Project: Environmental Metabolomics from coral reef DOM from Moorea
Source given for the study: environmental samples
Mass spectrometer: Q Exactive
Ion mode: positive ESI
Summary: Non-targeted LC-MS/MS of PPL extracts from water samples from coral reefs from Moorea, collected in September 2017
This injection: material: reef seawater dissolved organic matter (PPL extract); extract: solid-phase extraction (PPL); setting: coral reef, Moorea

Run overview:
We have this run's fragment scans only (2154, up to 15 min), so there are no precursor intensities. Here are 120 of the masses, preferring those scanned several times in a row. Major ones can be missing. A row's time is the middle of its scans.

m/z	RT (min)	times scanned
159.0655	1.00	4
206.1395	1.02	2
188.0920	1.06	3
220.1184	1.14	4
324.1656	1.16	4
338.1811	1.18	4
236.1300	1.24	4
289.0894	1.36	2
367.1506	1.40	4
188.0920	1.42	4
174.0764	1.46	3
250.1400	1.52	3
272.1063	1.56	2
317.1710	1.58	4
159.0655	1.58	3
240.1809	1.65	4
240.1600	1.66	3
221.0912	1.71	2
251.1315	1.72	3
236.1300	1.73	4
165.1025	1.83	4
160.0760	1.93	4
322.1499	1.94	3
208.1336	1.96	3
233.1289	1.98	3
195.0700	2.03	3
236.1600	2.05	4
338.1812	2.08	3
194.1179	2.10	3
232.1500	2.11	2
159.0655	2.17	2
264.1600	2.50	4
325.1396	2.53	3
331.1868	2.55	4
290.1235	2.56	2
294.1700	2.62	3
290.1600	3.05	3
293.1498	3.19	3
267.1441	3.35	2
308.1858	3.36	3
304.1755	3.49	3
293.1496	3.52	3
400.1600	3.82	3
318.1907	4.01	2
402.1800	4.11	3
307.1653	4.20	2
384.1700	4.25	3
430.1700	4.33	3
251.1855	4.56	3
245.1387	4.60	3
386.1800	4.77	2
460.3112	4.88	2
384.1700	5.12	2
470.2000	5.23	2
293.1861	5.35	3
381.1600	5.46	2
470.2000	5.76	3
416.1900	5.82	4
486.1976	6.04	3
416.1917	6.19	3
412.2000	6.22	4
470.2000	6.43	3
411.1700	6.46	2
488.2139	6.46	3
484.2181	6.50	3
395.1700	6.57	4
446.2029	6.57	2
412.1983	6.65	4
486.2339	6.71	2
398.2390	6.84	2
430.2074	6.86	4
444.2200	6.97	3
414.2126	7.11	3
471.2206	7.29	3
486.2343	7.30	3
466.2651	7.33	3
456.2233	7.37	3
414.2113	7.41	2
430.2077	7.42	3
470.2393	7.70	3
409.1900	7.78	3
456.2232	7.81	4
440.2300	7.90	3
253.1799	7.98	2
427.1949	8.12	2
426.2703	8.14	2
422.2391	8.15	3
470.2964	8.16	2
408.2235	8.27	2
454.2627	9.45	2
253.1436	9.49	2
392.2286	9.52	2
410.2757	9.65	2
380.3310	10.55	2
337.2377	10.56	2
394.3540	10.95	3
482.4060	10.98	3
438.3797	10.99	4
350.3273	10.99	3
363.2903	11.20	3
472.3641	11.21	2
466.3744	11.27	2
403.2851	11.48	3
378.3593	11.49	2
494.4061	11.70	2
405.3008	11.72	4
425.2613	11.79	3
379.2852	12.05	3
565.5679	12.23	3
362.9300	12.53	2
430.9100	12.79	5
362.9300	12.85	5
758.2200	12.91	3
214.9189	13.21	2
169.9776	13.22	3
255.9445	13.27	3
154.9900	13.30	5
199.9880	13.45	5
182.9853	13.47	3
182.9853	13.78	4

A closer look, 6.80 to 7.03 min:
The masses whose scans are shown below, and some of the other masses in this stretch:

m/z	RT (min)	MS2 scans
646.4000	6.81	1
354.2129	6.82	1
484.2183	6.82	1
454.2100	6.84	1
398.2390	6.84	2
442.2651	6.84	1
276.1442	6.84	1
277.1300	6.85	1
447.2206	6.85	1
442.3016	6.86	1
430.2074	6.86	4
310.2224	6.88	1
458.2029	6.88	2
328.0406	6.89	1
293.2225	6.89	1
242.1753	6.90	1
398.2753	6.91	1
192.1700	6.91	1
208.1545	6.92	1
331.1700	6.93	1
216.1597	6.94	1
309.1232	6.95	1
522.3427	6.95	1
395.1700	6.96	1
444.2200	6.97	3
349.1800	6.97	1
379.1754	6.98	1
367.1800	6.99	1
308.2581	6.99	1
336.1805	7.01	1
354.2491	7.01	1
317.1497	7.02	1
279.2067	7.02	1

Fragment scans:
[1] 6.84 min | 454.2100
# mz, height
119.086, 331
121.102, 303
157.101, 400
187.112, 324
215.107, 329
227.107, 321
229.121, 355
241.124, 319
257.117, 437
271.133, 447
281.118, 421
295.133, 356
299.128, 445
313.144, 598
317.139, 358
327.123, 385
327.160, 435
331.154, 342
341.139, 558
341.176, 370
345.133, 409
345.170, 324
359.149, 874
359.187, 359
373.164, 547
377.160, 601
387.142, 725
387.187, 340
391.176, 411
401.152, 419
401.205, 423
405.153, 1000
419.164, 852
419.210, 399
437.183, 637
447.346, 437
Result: Ion formula C22H32NO9+; adduct and structure open. Estimated probability 1.00.
Peak assignments: m/z 119.086 C9H11+; m/z 121.102 C9H13+; m/z 157.101 C12H13+; m/z 187.112 C13H15O+; m/z 215.107 C14H15O2+; m/z 227.107 C15H15O2+; m/z 241.124 C16H17O2+; m/z 257.117 C16H17O3+; m/z 271.133 C17H19O3+; m/z 295.133 C19H19O3+; m/z 313.144 C19H21O4+; m/z 317.139 C18H21O5+; m/z 327.123 C19H19O5+; m/z 327.160 C20H23O4+; m/z 331.154 C19H23O5+; m/z 341.139 C20H21O5+; m/z 341.176 C21H25O4+; m/z 345.133 C19H21O6+; m/z 345.170 C20H25O5+; m/z 359.149 C20H23O6+; m/z 373.164 C21H25O6+; m/z 377.160 C20H25O7+; m/z 391.176 C21H27O7+; m/z 401.205 C19H31NO8+•; m/z 437.183 C22H29O9+

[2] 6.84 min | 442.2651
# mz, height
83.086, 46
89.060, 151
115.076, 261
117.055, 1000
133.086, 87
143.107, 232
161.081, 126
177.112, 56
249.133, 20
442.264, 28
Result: Likely formula C19H36O10 ([M+NH4]+, ion C19H40NO10+). Estimated probability 0.95. Class: Carboxylic acids and derivatives.
Peak assignments: m/z 83.086 C6H11+; m/z 89.060 C4H9O2+; m/z 115.076 C6H11O2+; m/z 117.055 C5H9O3+; m/z 133.086 C6H13O3+; m/z 143.107 C8H15O2+; m/z 161.081 C7H13O4+; m/z 177.112 C8H17O4+; m/z 442.264 C19H40NO10+ (precursor)
Chance of each structure: C=COCCOCCOCCOCCOCCOCCOCCOCC(=O)OC as [M+NH4]+: 46%; NCCOCCOCCOCCOCCOCCOCCOCCOCCC(=O)O as [M+H]+: 6%; C=COCCOCCOCCOCCOCCOCCOCCOCCC(=O)O as [M+NH4]+: 4%; COC(=O)COCCOCCOCCOCCOCCOCCOCCOCCN as [M+H]+: 4%; COC(=O)COCCOCCOCCOCCOCCOCC(=O)OC(C)(C)C as [M+NH4]+: 3%; something else: 37%

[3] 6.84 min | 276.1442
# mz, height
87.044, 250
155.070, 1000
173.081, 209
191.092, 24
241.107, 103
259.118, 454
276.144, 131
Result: Ion formula C12H22NO6+; adduct and structure open. Estimated probability 1.00.
Peak assignments: m/z 87.044 C4H7O2+; m/z 155.070 C8H11O3+; m/z 173.081 C8H13O4+; m/z 241.107 C12H17O5+; m/z 259.118 C12H19O6+; m/z 276.144 C12H22NO6+ (precursor)

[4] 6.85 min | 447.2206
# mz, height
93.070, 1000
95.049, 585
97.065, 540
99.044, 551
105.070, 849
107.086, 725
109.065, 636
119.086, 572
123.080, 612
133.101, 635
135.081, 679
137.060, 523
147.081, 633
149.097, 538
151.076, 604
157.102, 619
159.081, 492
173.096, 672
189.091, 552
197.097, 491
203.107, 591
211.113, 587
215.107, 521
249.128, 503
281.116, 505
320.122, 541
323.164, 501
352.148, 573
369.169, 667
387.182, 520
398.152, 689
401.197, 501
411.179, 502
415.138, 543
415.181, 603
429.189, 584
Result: Appears at about the same time as scan 2, and together they fit one molecule, C19H36O10, as [M+NH4]+ there and [M+Na]+ here. The ion is then C19H36NaO10+.
Peak assignments: m/z 93.070 C7H9+; m/z 95.049 C6H7O+; m/z 97.065 C6H9O+; m/z 99.044 C5H7O2+; m/z 105.070 C8H9+; m/z 107.086 C8H11+; m/z 109.065 C7H9O+; m/z 119.086 C9H11+; m/z 123.080 C8H11O+; m/z 133.101 C10H13+; m/z 135.081 C9H11O+; m/z 137.060 C8H9O2+; m/z 147.081 C10H11O+; m/z 149.097 C10H13O+; m/z 151.076 C9H11O2+; m/z 157.102 C12H13+; m/z 159.081 C11H11O+; m/z 173.096 C12H13O+; m/z 189.091 C12H13O2+; m/z 197.097 C14H13O+; m/z 203.107 C13H15O2+; m/z 211.113 C15H15O+; m/z 215.107 C14H15O2+

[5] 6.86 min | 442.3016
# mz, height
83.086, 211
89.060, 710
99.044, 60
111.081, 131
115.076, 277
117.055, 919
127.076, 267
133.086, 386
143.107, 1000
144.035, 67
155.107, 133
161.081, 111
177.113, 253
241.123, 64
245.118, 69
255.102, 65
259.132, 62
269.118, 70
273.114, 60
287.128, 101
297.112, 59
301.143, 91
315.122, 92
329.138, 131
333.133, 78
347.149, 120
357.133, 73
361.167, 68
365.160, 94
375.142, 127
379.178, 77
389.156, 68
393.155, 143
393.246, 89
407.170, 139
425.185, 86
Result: Likely formula C20H40O9 ([M+NH4]+, ion C20H44NO9+). Estimated probability 0.95.
Peak assignments: m/z 83.086 C6H11+; m/z 89.060 C4H9O2+; m/z 99.044 C5H7O2+; m/z 111.081 C7H11O+; m/z 115.076 C6H11O2+; m/z 117.055 C5H9O3+; m/z 127.076 C7H11O2+; m/z 133.086 C6H13O3+; m/z 143.107 C8H15O2+; m/z 155.107 C9H15O2+; m/z 161.081 C7H13O4+; m/z 177.113 C8H17O4+; m/z 241.123 C16H17O2+

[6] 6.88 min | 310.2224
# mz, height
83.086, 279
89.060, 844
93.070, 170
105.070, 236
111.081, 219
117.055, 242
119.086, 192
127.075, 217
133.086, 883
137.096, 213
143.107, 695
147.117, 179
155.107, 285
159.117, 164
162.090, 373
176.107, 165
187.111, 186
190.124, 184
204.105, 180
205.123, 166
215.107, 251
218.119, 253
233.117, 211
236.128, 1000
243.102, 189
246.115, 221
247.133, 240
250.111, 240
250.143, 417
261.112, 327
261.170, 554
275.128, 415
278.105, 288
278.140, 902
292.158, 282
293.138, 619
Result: Fragments with one fitting formula: 133.086 C6H13O3+, 105.070 C8H9+, 93.070 C7H9+, 89.060 C4H9O2+, 83.086 C6H11+.

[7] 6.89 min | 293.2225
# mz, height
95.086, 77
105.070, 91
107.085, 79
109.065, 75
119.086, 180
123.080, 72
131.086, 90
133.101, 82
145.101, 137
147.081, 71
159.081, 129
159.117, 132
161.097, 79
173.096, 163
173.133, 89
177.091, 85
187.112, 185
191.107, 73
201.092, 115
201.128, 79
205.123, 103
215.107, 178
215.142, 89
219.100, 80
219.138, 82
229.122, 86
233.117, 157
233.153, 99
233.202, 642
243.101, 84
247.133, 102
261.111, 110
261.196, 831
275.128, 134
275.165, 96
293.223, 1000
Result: Tentative composition C17H29N2O2+. Estimated probability 0.53.
Peak assignments: m/z 95.086 C7H11+; m/z 105.070 C8H9+; m/z 107.085 C8H11+; m/z 109.065 C7H9O+; m/z 119.086 C9H11+; m/z 123.080 C8H11O+; m/z 131.086 C10H11+; m/z 133.101 C10H13+; m/z 145.101 C11H13+; m/z 147.081 C10H11O+; m/z 159.081 C11H11O+; m/z 159.117 C12H15+; m/z 161.097 C11H13O+; m/z 173.133 C13H17+; m/z 177.091 C11H13O2+; m/z 191.107 C12H15O2+; m/z 201.128 C14H17O+; m/z 205.123 C13H17O2+; m/z 215.142 C15H19O+; m/z 219.138 C14H19O2+; m/z 233.153 C15H21O2+; m/z 233.202 C15H25N2+; m/z 261.196 C16H25N2O+; m/z 293.223 C17H29N2O2+ (precursor)

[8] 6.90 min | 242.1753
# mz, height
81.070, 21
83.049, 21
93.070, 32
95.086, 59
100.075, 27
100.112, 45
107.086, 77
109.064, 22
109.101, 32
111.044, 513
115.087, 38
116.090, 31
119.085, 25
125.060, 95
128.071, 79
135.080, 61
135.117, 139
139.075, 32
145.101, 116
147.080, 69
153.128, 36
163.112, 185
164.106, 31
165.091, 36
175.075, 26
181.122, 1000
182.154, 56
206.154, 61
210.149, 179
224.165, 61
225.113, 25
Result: Ion formula C13H24NO3+; adduct and structure open. Estimated probability 1.00.
Peak assignments: m/z 95.086 C7H11+; m/z 100.112 C6H14N+; m/z 107.086 C8H11+; m/z 111.044 C6H7O2+; m/z 125.060 C7H9O2+; m/z 128.071 C6H10NO2+; m/z 135.117 C10H15+; m/z 145.101 C11H13+; m/z 147.080 C10H11O+; m/z 163.112 C11H15O+; m/z 181.122 C11H17O2+; m/z 182.154 C11H20NO+; m/z 206.154 C13H20NO+; m/z 210.149 C12H20NO2+; m/z 224.165 C13H22NO2+

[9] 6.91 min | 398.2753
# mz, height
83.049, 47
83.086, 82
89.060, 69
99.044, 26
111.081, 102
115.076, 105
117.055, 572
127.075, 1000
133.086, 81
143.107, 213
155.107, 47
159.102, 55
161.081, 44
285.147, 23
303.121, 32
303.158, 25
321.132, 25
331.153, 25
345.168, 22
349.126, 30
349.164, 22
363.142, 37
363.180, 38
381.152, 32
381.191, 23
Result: Likely formula C18H36O8 ([M+NH4]+, ion C18H40NO8+). Estimated probability 0.99.
Peak assignments: m/z 83.049 C5H7O+; m/z 83.086 C6H11+; m/z 89.060 C4H9O2+; m/z 111.081 C7H11O+; m/z 115.076 C6H11O2+; m/z 117.055 C5H9O3+; m/z 127.075 C7H11O2+; m/z 133.086 C6H13O3+; m/z 143.107 C8H15O2+; m/z 155.107 C9H15O2+; m/z 159.102 C8H15O3+; m/z 161.081 C7H13O4+

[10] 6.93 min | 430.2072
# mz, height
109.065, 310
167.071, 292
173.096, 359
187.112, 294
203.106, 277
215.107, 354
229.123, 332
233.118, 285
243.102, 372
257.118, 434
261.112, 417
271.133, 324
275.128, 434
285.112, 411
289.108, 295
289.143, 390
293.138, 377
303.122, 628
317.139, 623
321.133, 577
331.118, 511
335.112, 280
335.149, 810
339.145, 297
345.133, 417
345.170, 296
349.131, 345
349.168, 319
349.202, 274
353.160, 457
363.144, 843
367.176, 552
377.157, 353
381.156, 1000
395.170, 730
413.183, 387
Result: Likely formula C20H28O9 ([M+NH4]+, ion C20H32NO9+). Estimated probability 0.97.
Peak assignments: m/z 109.065 C7H9O+; m/z 167.071 C9H11O3+; m/z 173.096 C12H13O+; m/z 187.112 C13H15O+; m/z 203.106 C13H15O2+; m/z 215.107 C14H15O2+; m/z 229.123 C15H17O2+; m/z 233.118 C14H17O3+; m/z 271.133 C17H19O3+; m/z 285.112 C17H17O4+; m/z 289.143 C17H21O4+; m/z 293.138 C16H21O5+; m/z 303.122 C17H19O5+; m/z 317.139 C18H21O5+; m/z 321.133 C17H21O6+; m/z 331.118 C18H19O6+; m/z 335.112 C17H19O7+; m/z 335.149 C18H23O6+; m/z 339.145 C17H23O7+; m/z 345.133 C19H21O6+; m/z 353.160 C18H25O7+; m/z 363.144 C19H23O7+; m/z 367.176 C19H27O7+; m/z 381.156 C19H25O8+; m/z 395.170 C20H27O8+

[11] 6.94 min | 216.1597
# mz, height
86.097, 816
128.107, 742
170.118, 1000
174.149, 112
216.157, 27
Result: Best structure, with high confidence: Ethyl 3-(N-butylacetamido)propionate, CCCCN(CCC(=O)OCC)C(C)=O (C11H21NO3, [M+H]+). Estimated probability 0.96.
Peak assignments: m/z 86.097 C5H12N+; m/z 128.107 C7H14NO+ (*CN(CCCC)C(C)=O); m/z 170.118 C9H16NO2+; m/z 174.149 C9H20NO2+
Chance of each structure for C11H21NO3 [M+H]+: Ethyl 3-(N-butylacetamido)propionate, CCCCN(CCC(=O)OCC)C(C)=O: 96%; something else: 4%

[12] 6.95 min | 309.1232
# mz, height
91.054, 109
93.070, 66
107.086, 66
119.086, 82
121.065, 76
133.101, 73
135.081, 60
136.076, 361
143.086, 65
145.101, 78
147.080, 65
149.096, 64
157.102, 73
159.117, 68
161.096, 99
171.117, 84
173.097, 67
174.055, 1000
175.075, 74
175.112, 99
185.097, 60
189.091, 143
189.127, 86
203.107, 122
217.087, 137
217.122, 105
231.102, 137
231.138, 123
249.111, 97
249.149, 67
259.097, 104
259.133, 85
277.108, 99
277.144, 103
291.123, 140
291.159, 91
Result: Fragments with one fitting formula: 171.117 C13H15+, 159.117 C12H15+, 157.102 C12H13+, 149.096 C10H13O+, 147.080 C10H11O+, 145.101 C11H13+, 143.086 C11H11+, 136.076 C8H10NO+, 135.081 C9H11O+, 133.101 C10H13+, 121.065 C8H9O+, 119.086 C9H11+, 107.086 C8H11+, 93.070 C7H9+, 91.054 C7H7+.

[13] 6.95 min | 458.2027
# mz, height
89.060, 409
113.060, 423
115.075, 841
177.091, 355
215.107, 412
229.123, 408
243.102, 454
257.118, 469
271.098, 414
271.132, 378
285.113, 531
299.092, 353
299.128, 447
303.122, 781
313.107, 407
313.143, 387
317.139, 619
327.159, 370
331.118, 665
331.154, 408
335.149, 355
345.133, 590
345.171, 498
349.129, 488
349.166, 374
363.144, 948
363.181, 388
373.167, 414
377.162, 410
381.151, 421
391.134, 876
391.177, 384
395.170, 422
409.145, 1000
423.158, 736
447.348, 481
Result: Likely formula C21H28O10 ([M+NH4]+, ion C21H32NO10+). Estimated probability 0.93.
Peak assignments: m/z 89.060 C4H9O2+; m/z 113.060 C6H9O2+; m/z 115.075 C6H11O2+; m/z 177.091 C11H13O2+; m/z 215.107 C14H15O2+; m/z 229.123 C15H17O2+; m/z 243.102 C15H15O3+; m/z 299.128 C18H19O4+; m/z 313.107 C18H17O5+; m/z 313.143 C19H21O4+; m/z 317.139 C18H21O5+; m/z 327.159 C20H23O4+; m/z 331.118 C18H19O6+; m/z 331.154 C19H23O5+; m/z 335.149 C18H23O6+; m/z 345.133 C19H21O6+; m/z 345.171 C20H25O5+; m/z 349.129 C18H21O7+; m/z 363.144 C19H23O7+; m/z 363.181 C20H27O6+; m/z 395.170 C20H27O8+

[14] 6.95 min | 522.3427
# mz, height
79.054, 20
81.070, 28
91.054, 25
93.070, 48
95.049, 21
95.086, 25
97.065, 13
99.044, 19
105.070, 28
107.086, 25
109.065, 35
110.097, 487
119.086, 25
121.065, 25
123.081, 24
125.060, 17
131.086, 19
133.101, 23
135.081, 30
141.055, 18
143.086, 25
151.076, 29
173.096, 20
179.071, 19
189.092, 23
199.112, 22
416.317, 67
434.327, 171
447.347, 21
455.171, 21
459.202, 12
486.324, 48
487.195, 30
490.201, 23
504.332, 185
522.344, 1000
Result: Ion formula C29H48NO7+; adduct and structure open. Estimated probability 0.99.
Peak assignments: m/z 79.054 C6H7+; m/z 81.070 C6H9+; m/z 91.054 C7H7+; m/z 93.070 C7H9+; m/z 95.049 C6H7O+; m/z 95.086 C7H11+; m/z 105.070 C8H9+; m/z 107.086 C8H11+; m/z 109.065 C7H9O+; m/z 110.097 C7H12N+; m/z 119.086 C9H11+; m/z 121.065 C8H9O+; m/z 123.081 C8H11O+; m/z 133.101 C10H13+; m/z 135.081 C9H11O+; m/z 143.086 C11H11+; m/z 151.076 C9H11O2+; m/z 173.096 C12H13O+; m/z 189.092 C12H13O2+; m/z 199.112 C14H15O+; m/z 416.317 C26H42NO3+; m/z 434.327 C26H44NO4+; m/z 447.347 C28H47O4+; m/z 504.332 C29H46NO6+; m/z 522.344 C29H48NO7+ (precursor)

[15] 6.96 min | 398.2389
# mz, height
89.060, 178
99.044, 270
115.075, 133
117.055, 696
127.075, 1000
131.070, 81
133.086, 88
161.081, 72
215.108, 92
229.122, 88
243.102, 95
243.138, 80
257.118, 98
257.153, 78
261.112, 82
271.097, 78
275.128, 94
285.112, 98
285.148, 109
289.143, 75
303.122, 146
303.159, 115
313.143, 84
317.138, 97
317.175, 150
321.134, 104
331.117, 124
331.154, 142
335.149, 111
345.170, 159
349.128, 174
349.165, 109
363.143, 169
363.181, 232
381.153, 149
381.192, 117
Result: Tentative composition C17H36NO9+. This ion alone may not settle the call. Estimated probability 0.83.
Peak assignments: m/z 89.060 C4H9O2+; m/z 99.044 C5H7O2+; m/z 115.075 C6H11O2+; m/z 117.055 C5H9O3+; m/z 127.075 C7H11O2+; m/z 131.070 C6H11O3+; m/z 133.086 C6H13O3+; m/z 161.081 C7H13O4+; m/z 215.108 C14H15O2+

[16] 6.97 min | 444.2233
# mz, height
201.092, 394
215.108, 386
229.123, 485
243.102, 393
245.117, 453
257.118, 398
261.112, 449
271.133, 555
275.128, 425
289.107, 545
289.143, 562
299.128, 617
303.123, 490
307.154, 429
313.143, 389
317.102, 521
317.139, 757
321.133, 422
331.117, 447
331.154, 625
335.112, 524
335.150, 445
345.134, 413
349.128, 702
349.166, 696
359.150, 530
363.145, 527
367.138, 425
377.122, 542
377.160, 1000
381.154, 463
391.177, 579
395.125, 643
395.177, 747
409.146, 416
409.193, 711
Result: Likely formula C21H30O9 ([M+NH4]+, ion C21H34NO9+). Estimated probability 0.97.
Peak assignments: m/z 201.092 C13H13O2+; m/z 215.108 C14H15O2+; m/z 229.123 C15H17O2+; m/z 243.102 C15H15O3+; m/z 299.128 C18H19O4+; m/z 307.154 C17H23O5+; m/z 313.143 C19H21O4+; m/z 317.139 C18H21O5+; m/z 331.117 C18H19O6+; m/z 331.154 C19H23O5+; m/z 335.150 C18H23O6+; m/z 345.134 C19H21O6+; m/z 349.128 C18H21O7+; m/z 349.166 C19H25O6+; m/z 359.150 C20H23O6+; m/z 363.145 C19H23O7+; m/z 377.160 C20H25O7+; m/z 381.154 C19H25O8+

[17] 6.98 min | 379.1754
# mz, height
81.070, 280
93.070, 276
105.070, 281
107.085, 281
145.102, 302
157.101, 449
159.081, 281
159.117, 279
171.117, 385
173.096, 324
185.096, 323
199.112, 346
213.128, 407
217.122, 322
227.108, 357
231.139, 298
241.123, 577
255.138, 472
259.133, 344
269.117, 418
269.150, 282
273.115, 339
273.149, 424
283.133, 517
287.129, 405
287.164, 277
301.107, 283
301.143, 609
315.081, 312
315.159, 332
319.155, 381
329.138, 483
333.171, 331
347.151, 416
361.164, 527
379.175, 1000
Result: Ion formula C20H27O7+; adduct and structure open. Estimated probability 1.00.
Peak assignments: m/z 81.070 C6H9+; m/z 93.070 C7H9+; m/z 105.070 C8H9+; m/z 107.085 C8H11+; m/z 145.102 C11H13+; m/z 157.101 C12H13+; m/z 159.081 C11H11O+; m/z 159.117 C12H15+; m/z 171.117 C13H15+; m/z 173.096 C12H13O+; m/z 185.096 C13H13O+; m/z 199.112 C14H15O+; m/z 213.128 C15H17O+; m/z 217.122 C14H17O2+; m/z 227.108 C15H15O2+; m/z 231.139 C15H19O2+; m/z 241.123 C16H17O2+; m/z 255.138 C17H19O2+; m/z 259.133 C16H19O3+; m/z 269.117 C17H17O3+; m/z 273.149 C17H21O3+; m/z 283.133 C18H19O3+; m/z 287.129 C17H19O4+; m/z 287.164 C18H23O3+; m/z 301.107 C17H17O5+; m/z 301.143 C18H21O4+; m/z 315.159 C19H23O4+; m/z 319.155 C18H23O5+; m/z 329.138 C19H21O5+; m/z 333.171 C19H25O5+; m/z 361.164 C20H25O6+; m/z 379.175 C20H27O7+ (precursor)

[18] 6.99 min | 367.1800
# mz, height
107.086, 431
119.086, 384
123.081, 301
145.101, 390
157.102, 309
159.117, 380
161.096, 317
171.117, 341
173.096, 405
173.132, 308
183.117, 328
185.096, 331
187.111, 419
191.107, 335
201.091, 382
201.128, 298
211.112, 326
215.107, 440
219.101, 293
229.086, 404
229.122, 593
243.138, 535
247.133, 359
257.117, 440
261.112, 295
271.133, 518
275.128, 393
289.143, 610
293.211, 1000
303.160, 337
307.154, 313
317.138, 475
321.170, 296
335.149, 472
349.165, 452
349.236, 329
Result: Likely calcium adduct ion: CaC18H31O5+. Estimated probability 0.52.

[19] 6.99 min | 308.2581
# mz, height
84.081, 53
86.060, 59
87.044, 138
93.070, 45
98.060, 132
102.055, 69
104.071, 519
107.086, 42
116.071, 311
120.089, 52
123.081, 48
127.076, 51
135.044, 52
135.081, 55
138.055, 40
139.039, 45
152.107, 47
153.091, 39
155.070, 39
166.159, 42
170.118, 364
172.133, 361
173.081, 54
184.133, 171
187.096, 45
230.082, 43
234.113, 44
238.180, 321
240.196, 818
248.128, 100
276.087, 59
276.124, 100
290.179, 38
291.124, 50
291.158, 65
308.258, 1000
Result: Ion formula C19H34NO2+; adduct and structure open. Estimated probability 1.00.
Peak assignments: m/z 84.081 C5H10N+; m/z 86.060 C4H8NO+; m/z 87.044 C4H7O2+; m/z 93.070 C7H9+; m/z 98.060 C5H8NO+; m/z 102.055 C4H8NO2+; m/z 104.071 C4H10NO2+; m/z 107.086 C8H11+; m/z 116.071 C5H10NO2+; m/z 123.081 C8H11O+; m/z 127.076 C7H11O2+; m/z 135.044 C8H7O2+; m/z 135.081 C9H11O+; m/z 138.055 C7H8NO2+; m/z 152.107 C9H14NO+; m/z 153.091 C9H13O2+; m/z 166.159 C11H20N+; m/z 170.118 C9H16NO2+; m/z 172.133 C9H18NO2+; m/z 184.133 C10H18NO2+; m/z 238.180 C14H24NO2+; m/z 240.196 C14H26NO2+; m/z 308.258 C19H34NO2+ (precursor)

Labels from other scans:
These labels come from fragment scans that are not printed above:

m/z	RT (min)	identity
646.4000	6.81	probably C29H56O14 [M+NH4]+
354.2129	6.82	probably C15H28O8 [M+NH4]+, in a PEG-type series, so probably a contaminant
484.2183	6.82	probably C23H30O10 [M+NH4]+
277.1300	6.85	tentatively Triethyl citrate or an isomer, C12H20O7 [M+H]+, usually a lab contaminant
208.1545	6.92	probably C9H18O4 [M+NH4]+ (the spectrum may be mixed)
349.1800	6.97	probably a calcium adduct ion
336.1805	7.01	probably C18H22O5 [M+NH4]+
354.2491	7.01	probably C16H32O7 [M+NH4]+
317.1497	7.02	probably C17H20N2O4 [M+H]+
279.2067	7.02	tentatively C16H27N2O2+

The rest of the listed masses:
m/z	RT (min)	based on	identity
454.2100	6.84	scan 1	C22H32NO9+
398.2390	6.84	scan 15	tentatively C17H36NO9+, in a PEG-type series, so probably a contaminant
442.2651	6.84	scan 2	probably C19H36O10 [M+NH4]+, in a PEG-type series, so probably a contaminant
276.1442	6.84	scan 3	C12H22NO6+
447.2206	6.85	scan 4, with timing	probably [M+Na]+ of the molecule that gives 442.2651 (C19H36O10), in a PEG-type series, so probably a contaminant
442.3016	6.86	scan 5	probably C20H40O9 [M+NH4]+
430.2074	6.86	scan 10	probably C20H28O9 [M+NH4]+
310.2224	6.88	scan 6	no label
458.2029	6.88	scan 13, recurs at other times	probably C21H28O10 [M+NH4]+ (perhaps background, or a peak's tail)
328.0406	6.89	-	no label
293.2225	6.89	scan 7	tentatively C17H29N2O2+
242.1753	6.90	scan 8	C13H24NO3+
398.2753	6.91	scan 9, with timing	probably [2M+NH4]+ of the molecule that gives 208.1545 (C9H18O4)
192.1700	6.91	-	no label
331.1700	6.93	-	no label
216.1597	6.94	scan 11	Ethyl 3-(N-butylacetamido)propionate, C11H21NO3 [M+H]+
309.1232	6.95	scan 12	no label
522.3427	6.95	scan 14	C29H48NO7+
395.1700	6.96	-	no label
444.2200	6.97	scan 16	probably C21H30O9 [M+NH4]+
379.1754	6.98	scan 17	C20H27O7+
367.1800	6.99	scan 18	probably a calcium adduct ion
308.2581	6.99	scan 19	C19H34NO2+

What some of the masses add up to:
- At 6.84 min, 2 masses probably come from one molecule, C19H36O10, in a PEG-type series, so probably a contaminant: 442.2651 [M+NH4]+ and 447.2206 [M+Na]+.
- At 6.92 min, 2 masses probably come from one molecule, C9H18O4: 208.1545 [M+NH4]+ and 398.2753 [2M+NH4]+.